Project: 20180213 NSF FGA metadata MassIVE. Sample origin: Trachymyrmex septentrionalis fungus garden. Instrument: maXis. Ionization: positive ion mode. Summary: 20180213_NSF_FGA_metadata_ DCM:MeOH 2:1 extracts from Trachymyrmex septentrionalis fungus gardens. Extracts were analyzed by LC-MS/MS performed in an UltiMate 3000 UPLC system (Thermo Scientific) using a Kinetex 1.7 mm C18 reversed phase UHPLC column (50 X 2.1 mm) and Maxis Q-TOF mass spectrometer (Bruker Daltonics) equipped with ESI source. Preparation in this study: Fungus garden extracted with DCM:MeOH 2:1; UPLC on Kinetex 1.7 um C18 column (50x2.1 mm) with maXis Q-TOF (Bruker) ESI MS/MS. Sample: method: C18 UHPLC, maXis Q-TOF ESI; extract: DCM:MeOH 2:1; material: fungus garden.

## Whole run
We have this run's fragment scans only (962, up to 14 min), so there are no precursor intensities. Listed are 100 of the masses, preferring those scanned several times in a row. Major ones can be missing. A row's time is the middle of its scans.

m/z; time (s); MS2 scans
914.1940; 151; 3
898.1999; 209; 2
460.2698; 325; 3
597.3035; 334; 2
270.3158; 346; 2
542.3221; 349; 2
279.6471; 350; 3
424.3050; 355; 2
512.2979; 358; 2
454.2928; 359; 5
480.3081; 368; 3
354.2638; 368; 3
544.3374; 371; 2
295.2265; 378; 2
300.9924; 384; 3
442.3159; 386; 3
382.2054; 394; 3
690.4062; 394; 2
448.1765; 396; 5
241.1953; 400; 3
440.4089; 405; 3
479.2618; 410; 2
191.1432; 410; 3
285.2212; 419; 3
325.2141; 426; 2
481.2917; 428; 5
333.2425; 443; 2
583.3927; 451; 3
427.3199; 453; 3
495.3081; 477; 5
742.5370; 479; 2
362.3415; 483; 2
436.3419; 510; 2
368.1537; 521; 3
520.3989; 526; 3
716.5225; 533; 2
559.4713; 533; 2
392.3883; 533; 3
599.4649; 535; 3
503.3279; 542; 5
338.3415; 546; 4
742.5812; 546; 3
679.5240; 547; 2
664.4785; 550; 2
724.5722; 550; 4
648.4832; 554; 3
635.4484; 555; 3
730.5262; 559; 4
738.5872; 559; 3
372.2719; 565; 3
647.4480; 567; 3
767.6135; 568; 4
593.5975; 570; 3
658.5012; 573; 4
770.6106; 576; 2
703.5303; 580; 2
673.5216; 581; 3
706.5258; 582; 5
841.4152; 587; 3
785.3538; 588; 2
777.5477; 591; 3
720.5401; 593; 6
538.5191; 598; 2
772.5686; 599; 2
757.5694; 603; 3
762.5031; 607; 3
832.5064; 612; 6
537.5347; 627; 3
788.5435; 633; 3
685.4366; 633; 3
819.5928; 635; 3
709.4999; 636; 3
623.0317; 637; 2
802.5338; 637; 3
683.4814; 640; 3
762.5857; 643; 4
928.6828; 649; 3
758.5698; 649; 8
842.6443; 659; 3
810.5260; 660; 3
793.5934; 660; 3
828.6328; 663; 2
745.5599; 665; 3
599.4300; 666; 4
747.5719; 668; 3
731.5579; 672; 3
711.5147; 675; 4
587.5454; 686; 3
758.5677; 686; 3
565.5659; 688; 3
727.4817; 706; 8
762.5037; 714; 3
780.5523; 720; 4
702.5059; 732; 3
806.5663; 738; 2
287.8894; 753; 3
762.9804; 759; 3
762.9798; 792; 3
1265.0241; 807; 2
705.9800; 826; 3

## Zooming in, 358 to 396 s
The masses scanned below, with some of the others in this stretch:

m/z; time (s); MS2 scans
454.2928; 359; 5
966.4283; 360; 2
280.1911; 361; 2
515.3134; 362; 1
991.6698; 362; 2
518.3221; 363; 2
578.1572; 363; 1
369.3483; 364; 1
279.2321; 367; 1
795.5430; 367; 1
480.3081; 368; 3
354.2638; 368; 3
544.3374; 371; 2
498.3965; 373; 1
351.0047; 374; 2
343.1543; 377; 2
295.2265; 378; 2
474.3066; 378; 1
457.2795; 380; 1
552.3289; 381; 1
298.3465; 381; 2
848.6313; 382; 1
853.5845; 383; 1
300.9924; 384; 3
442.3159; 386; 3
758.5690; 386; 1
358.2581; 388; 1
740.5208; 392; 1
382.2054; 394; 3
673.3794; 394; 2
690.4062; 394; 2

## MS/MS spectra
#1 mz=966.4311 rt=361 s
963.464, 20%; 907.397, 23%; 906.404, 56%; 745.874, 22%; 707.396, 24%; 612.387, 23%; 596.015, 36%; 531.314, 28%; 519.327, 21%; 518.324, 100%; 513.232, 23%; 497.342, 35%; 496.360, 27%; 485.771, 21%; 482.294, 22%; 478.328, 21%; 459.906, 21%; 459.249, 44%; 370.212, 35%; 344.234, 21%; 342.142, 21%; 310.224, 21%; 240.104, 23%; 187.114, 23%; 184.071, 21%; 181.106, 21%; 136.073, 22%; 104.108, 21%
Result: Neutral losses: C2H4O2 to 906.404. Low-mass fragments fit 104.108 C5H14NO+.

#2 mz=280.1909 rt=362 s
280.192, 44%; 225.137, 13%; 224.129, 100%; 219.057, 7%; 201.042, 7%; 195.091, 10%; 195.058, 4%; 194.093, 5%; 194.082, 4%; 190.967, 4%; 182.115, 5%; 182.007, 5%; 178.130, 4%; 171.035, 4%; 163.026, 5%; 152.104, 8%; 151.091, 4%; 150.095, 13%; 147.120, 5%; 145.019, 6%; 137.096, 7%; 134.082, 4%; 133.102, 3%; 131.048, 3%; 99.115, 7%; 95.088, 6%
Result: Ion C16H26NO3+, likely [M+H]+ of C16H25NO3; structure open. (p = 0.86).
Candidates for C16H25NO3 [M+H]+, with the chance of each:
- Axomadol, COc1cccc(C2(O)CC(O)CCC2CN(C)C)c1: 0.14
- something else: 0.86
Annotated peaks:
- 280.192 C16H26NO3+ precursor
- 224.129 C12H18NO3+ loss of C4H8
- 194.082 C10H12NO3+ loss of C6H14
- 137.096 C9H13O+
- 134.082 C5H12NO3+
- 99.115 C7H15+

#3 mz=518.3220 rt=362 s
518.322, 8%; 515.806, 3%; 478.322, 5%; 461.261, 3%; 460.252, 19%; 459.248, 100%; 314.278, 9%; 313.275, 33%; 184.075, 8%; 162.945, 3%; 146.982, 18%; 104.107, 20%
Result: [M+Na]+ of LPC 16:0, C24H50NO7P. (p = 0.94).
Annotated peaks:
- 518.322 C24H50NNaO7P+ precursor
- 459.248 C21H41NaO7P+ loss of C3H9N
- 184.075 C12H10NO+
- 146.982 C2H5NaO4P+
- 104.107 C5H14NO+

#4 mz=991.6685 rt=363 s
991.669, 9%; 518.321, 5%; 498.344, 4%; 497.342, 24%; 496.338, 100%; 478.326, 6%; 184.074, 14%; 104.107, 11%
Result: Elutes with scan 3, and the two masses fit one molecule, C24H50NO7P, as [M+Na]+ there and [2M+H]+ here. So this ion is probably C48H101N2O14P2+.
Annotated peaks:
- 991.669 C48H101N2O14P2+ precursor
- 104.107 C5H14NO+

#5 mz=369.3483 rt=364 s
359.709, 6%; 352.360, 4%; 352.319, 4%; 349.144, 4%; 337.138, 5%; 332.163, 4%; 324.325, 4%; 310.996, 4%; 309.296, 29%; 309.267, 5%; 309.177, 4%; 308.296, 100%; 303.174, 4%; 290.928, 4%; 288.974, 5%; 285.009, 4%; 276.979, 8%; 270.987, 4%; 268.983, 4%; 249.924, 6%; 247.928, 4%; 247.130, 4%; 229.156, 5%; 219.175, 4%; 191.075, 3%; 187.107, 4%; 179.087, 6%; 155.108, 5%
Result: Best ion formula, uncertain: C22H45N2O2+. (p = 0.60).
Candidates for C22H44N2O2 [M+H]+, with the chance of each:
- N-[2-(2-hydroxyethylamino)ethyl]octadec-9-enamide, CCCCCCCCC=CCCCCCCCC(=O)NCCNCCO: 0.20
- something else: 0.80
Annotated peaks:
- 352.319 C22H42NO2+ loss of NH3
- 308.296 C20H38NO+ loss of C2H7NO

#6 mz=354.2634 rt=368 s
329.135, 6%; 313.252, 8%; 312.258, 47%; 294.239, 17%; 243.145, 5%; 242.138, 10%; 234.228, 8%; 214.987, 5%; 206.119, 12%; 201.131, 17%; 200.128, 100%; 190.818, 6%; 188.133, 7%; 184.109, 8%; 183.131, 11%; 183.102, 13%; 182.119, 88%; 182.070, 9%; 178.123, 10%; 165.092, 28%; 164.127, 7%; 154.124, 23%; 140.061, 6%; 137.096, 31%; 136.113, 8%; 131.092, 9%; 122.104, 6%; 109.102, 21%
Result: Composition C20H36NO4+; not identified further. A better scan would help confirm this.

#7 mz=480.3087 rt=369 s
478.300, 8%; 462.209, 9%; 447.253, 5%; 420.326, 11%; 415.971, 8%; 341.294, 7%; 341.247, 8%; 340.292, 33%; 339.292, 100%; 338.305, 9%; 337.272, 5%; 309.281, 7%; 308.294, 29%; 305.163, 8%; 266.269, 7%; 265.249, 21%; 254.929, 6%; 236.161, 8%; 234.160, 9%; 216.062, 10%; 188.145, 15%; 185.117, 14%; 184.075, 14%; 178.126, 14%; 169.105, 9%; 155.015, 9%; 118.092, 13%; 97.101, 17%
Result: Best ion formula, uncertain: C23H47NO7P+. A better scan would help confirm this.

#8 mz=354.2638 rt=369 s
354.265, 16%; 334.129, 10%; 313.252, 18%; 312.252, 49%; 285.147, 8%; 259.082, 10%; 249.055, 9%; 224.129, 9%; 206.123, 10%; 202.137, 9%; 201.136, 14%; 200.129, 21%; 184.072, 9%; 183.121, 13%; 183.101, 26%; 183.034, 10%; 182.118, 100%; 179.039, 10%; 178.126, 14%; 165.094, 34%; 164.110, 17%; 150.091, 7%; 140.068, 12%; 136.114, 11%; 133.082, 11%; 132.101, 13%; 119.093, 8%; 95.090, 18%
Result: Ion C20H36NO4+, likely [M+H]+ of C20H35NO4; structure open. (p = 0.75).
Annotated peaks:
- 354.265 C20H36NO4+ precursor
- 312.252 C18H34NO3+ loss of C2H2O
- 224.129 C12H18NO3+
- 200.129 C10H18NO3+
- 183.101 C10H15O3+
- 182.118 C10H16NO2+
- 150.091 C9H12NO+
- 132.101 C6H14NO2+

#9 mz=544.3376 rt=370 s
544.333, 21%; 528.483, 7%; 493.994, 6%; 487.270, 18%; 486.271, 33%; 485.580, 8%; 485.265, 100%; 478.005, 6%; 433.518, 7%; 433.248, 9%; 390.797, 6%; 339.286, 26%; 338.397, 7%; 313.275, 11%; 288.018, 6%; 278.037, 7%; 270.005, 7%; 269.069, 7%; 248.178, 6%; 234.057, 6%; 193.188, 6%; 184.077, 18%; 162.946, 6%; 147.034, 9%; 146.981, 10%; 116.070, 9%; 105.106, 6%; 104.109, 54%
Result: Tentatively the lipid LPC 20:4 (C28H50NO7P, [M+H]+). (p = 0.58).
Annotated peaks:
- 544.333 C28H51NO7P+ precursor
- 485.265 C25H42O7P+ loss of C3H9N
- 433.248 C25H38O4P+
- 339.286 C21H39O3+
- 313.275 C19H37O3+
- 184.077 C12H10NO+
- 116.070 C5H10NO2+

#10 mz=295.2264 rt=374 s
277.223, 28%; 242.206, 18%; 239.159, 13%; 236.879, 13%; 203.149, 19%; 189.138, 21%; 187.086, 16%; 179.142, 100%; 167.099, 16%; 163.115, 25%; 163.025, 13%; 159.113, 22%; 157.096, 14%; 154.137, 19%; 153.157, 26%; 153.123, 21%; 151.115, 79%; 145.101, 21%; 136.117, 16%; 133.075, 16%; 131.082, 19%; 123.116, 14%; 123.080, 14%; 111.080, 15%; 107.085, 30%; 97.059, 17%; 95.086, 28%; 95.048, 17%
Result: Composition C18H31O3+; not identified further. Much of the strong signal is not assigned to this ion.

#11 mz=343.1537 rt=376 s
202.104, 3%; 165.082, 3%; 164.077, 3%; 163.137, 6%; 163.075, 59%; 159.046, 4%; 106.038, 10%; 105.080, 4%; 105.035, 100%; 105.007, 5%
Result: Likely Di(propylene glycol) dibenzoate, CC(COCC(C)OC(=O)c1ccccc1)OC(=O)c1ccccc1 (C20H22O5, [M+H]+). A better scan would help confirm this. (p = 0.72).
Candidates for C20H22O5 [M+H]+, with the chance of each:
- Di(propylene glycol) dibenzoate, CC(COCC(C)OC(=O)c1ccccc1)OC(=O)c1ccccc1: 0.72
- 2-(2-benzoyloxypropoxy)propyl benzoate, CC(COC(=O)c1ccccc1)OCC(C)OC(=O)c1ccccc1: 0.08
- 3-(2-benzoyloxypropoxy)propyl benzoate, CC(COCCCOC(=O)c1ccccc1)OC(=O)c1ccccc1: 0.05
- 3-(3-benzoyloxypropoxy)propyl benzoate, O=C(OCCCOCCCOC(=O)c1ccccc1)c1ccccc1: 0.03
- something else: 0.12
Annotated peaks:
- 163.075 C10H11O2+ (piece *CC(C)OC(=O)c1ccccc1)
- 105.035 C7H5O+ benzoyl

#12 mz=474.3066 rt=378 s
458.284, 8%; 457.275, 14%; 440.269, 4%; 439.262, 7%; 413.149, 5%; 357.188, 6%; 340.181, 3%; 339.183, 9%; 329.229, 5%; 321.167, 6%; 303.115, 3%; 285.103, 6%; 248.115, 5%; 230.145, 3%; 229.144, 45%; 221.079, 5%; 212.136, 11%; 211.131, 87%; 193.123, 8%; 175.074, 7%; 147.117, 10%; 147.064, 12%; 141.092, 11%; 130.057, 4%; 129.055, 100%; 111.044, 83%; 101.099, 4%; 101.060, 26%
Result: Ion C24H44NO8+, likely [M+NH4]+ of C24H40O8; structure open. (p = 0.94).
Candidates for C24H40O8 [M+NH4]+, with the chance of each:
- O=C1CCCCC(=O)OCCCCCCOC(=O)CCCCC(=O)OCCCCCCO1 (in silico): 0.21
- something else: 0.79
Annotated peaks:
- 457.275 C24H41O8+ loss of NH3
- 357.188 C18H29O7+
- 229.144 C12H21O4+
- 221.079 C12H13O4+
- 211.131 C12H19O3+
- 193.123 C12H17O2+
- 175.074 C11H11O2+
- 147.117 C11H15+
- 147.064 C6H11O4+
- 141.092 C8H13O2+
- 129.055 C6H9O3+
- 111.044 C6H7O2+
- 101.060 C5H9O2+

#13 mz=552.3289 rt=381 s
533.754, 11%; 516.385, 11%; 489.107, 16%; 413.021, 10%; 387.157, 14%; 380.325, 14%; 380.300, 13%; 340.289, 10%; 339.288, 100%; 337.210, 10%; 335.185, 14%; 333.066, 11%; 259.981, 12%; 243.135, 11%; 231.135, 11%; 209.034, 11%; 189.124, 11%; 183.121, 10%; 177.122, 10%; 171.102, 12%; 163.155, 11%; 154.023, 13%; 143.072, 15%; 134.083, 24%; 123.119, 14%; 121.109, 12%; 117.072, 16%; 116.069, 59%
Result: Best ion formula, uncertain: C26H51NO9P+. (p = 0.60). Class: Glycerophospholipids.
Candidates for C26H50NO9P [M+H]+, with the chance of each:
- CCCCCCCCC=CCCCCCCCC(=O)OC(CO)COP(=O)(O)OCCNC(=O)OCC (in silico): 0.11
- something else: 0.89
Annotated peaks:
- 380.325 C20H47NO3P+
- 380.300 C19H42NO6+
- 339.288 C21H39O3+
- 209.034 C10H10O3P+
- 171.102 C9H15O3+
- 116.069 C5H10NO2+

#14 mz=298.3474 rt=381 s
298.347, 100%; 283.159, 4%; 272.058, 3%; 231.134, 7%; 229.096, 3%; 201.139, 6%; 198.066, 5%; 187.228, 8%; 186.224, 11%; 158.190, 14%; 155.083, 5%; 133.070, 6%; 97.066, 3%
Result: Best ion formula, uncertain: C20H44N+.

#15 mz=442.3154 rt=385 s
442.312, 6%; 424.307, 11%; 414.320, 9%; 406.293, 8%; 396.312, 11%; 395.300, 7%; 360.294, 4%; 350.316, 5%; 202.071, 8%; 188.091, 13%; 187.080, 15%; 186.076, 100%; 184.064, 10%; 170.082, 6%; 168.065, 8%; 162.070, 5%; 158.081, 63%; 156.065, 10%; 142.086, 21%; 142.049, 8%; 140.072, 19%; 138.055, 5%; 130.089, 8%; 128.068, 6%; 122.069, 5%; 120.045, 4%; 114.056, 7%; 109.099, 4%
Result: Best ion formula, uncertain: C24H44NO6+. (p = 0.78).
Annotated peaks:
- 442.312 C24H44NO6+ precursor
- 424.307 C24H42NO5+ loss of H2O
- 414.320 C23H44NO5+ loss of CO
- 406.293 C24H40NO4+ loss of 2 H2O
- 396.312 C23H42NO4+ loss of CH2O2
- 202.071 C8H12NO5+
- 188.091 C8H14NO4+
- 186.076 C8H12NO4+
- 170.082 C8H12NO3+
- 168.065 C8H10NO3+
- 158.081 C7H12NO3+
- 156.065 C7H10NO3+
- 142.086 C7H12NO2+
- 142.049 C6H8NO3+
- 138.055 C7H8NO2+
- 120.045 C7H6NO+
- 114.056 C5H8NO2+

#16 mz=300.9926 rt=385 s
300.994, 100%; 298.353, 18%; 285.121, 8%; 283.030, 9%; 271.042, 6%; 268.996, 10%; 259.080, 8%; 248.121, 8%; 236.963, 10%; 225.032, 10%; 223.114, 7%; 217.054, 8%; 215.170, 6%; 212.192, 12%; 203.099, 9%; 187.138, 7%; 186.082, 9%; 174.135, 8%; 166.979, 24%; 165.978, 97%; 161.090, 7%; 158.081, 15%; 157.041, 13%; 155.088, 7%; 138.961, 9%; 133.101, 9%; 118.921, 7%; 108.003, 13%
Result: Ion C14H9N2S3+, likely [M+H]+ of C14H8N2S3; structure open. A better scan would help confirm this. (p = 0.91).
Candidates for C14H8N2S3 [M+H]+, with the chance of each:
- 2-(1,3-benzothiazol-2-ylsulfanyl)-1,3-benzothiazole, c1ccc2sc(Sc3nc4ccccc4s3)nc2c1: 0.32
- 1-isothiocyanato-4-(4-isothiocyanatophenyl)sulfanylbenzene, S=C=Nc1ccc(Sc2ccc(N=C=S)cc2)cc1: 0.06
- something else: 0.62
Annotated peaks:
- 300.994 C14H9N2S3+ precursor
- 165.978 C7H4NS2+

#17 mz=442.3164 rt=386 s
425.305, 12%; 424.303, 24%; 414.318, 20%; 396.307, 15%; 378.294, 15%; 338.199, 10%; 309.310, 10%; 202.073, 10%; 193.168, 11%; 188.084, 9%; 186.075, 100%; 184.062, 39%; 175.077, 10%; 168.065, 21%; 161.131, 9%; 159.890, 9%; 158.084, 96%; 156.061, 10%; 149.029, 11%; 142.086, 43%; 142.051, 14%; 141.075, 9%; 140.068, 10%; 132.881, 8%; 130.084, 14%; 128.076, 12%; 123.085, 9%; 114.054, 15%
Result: Best ion formula, uncertain: C24H44NO6+. A better scan would help confirm this. (p = 0.78).
Annotated peaks:
- 424.303 C24H42NO5+ loss of H2O
- 414.318 C23H44NO5+ loss of CO
- 396.307 C23H42NO4+ loss of CH2O2
- 186.075 C8H12NO4+
- 168.065 C8H10NO3+
- 161.131 C12H17+
- 142.086 C7H12NO2+
- 114.054 C5H8NO2+

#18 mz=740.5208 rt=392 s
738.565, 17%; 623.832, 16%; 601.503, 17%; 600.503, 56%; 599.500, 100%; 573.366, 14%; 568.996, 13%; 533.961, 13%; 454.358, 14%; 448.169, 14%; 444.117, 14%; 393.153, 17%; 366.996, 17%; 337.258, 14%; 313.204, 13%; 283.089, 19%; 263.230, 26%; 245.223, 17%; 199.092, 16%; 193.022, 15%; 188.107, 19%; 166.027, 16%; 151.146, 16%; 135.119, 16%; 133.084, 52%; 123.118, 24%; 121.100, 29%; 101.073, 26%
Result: phosphatidylethanolamine; PE 36:4; C41H74NO8P; [M+H]+. Sum composition; the individual chains are not resolved.
Annotated peaks:
- 599.500 C39H67O4+
- 188.107 C12H14NO+
- 123.118 C9H15+
- 121.100 C9H13+

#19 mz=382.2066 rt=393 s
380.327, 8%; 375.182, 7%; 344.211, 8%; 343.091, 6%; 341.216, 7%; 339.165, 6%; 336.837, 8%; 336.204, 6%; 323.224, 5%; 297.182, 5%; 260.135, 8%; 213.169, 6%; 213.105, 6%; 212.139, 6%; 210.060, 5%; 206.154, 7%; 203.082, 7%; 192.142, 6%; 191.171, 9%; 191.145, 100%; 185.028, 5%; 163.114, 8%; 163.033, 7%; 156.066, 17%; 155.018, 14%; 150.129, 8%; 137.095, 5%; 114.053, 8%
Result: Best ion formula, uncertain: C20H32NO4S+. A better scan would help confirm this. (p = 0.71).
Annotated peaks:
- 297.182 C20H25O2+
- 206.154 C13H20NO+
- 192.142 C9H22NOS+
- 191.145 C10H23OS+
- 185.028 C8H9O3S+
- 163.114 C8H19OS+
- 156.066 C7H10NO3+
- 137.095 C9H13O+

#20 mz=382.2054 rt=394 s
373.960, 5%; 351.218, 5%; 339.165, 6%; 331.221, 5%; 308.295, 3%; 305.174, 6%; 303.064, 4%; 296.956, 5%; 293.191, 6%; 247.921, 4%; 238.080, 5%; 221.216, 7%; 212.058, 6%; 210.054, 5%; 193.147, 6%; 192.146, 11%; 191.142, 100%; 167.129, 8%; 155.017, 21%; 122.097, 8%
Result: Best ion formula, uncertain: C20H32NO4S+. A better scan would help confirm this. (p = 0.71).
Annotated peaks:
- 305.174 C18H25O4+ loss of C2H7NS
- 293.191 C18H29OS+ loss of C2H3NO3
- 191.142 C13H19O+
- 155.017 C7H7O2S+
- 122.097 C8H12N+

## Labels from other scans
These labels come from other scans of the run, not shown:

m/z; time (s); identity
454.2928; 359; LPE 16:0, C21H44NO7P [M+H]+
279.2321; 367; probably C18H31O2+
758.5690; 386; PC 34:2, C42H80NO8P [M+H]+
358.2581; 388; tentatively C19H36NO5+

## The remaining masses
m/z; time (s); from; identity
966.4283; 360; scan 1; unassigned
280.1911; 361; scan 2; probably C16H25NO3 [M+H]+
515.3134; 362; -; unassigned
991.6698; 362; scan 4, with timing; probably [2M+H]+ of the molecule that gives 518.3221 (LPC 16:0)
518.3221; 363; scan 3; LPC 16:0, C24H50NO7P [M+Na]+
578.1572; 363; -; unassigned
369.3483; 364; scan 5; tentatively C22H45N2O2+
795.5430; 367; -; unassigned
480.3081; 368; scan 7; tentatively C23H47NO7P+
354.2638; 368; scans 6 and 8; probably C20H35NO4 [M+H]+
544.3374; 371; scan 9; tentatively LPC 20:4, C28H50NO7P [M+H]+
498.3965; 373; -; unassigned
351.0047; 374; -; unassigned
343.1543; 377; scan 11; likely Di(propylene glycol) dibenzoate, C20H22O5 [M+H]+, usually a lab contaminant
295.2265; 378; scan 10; probably C18H31O3+ (the spectrum may be mixed)
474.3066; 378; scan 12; probably C24H40O8 [M+NH4]+
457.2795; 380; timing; probably [M+H]+ of the molecule that gives 474.3066 (C24H40O8)
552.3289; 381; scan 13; tentatively C26H51NO9P+
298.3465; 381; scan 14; tentatively C20H44N+
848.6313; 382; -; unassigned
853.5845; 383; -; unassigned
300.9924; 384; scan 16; probably C14H8N2S3 [M+H]+
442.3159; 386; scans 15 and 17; tentatively C24H44NO6+
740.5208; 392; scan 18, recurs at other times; PE 36:4, C41H74NO8P [M+H]+ (perhaps background, or a peak's tail)
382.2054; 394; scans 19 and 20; tentatively C20H32NO4S+
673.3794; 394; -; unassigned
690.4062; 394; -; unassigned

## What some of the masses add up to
- At 363 s, 2 masses probably come from one molecule, LPC 16:0 (C24H50NO7P): 518.3221 [M+Na]+ and 991.6698 [2M+H]+.
- At 378 s, 2 masses probably come from one molecule, C24H40O8: 474.3066 [M+NH4]+ and 457.2795 [M+H]+.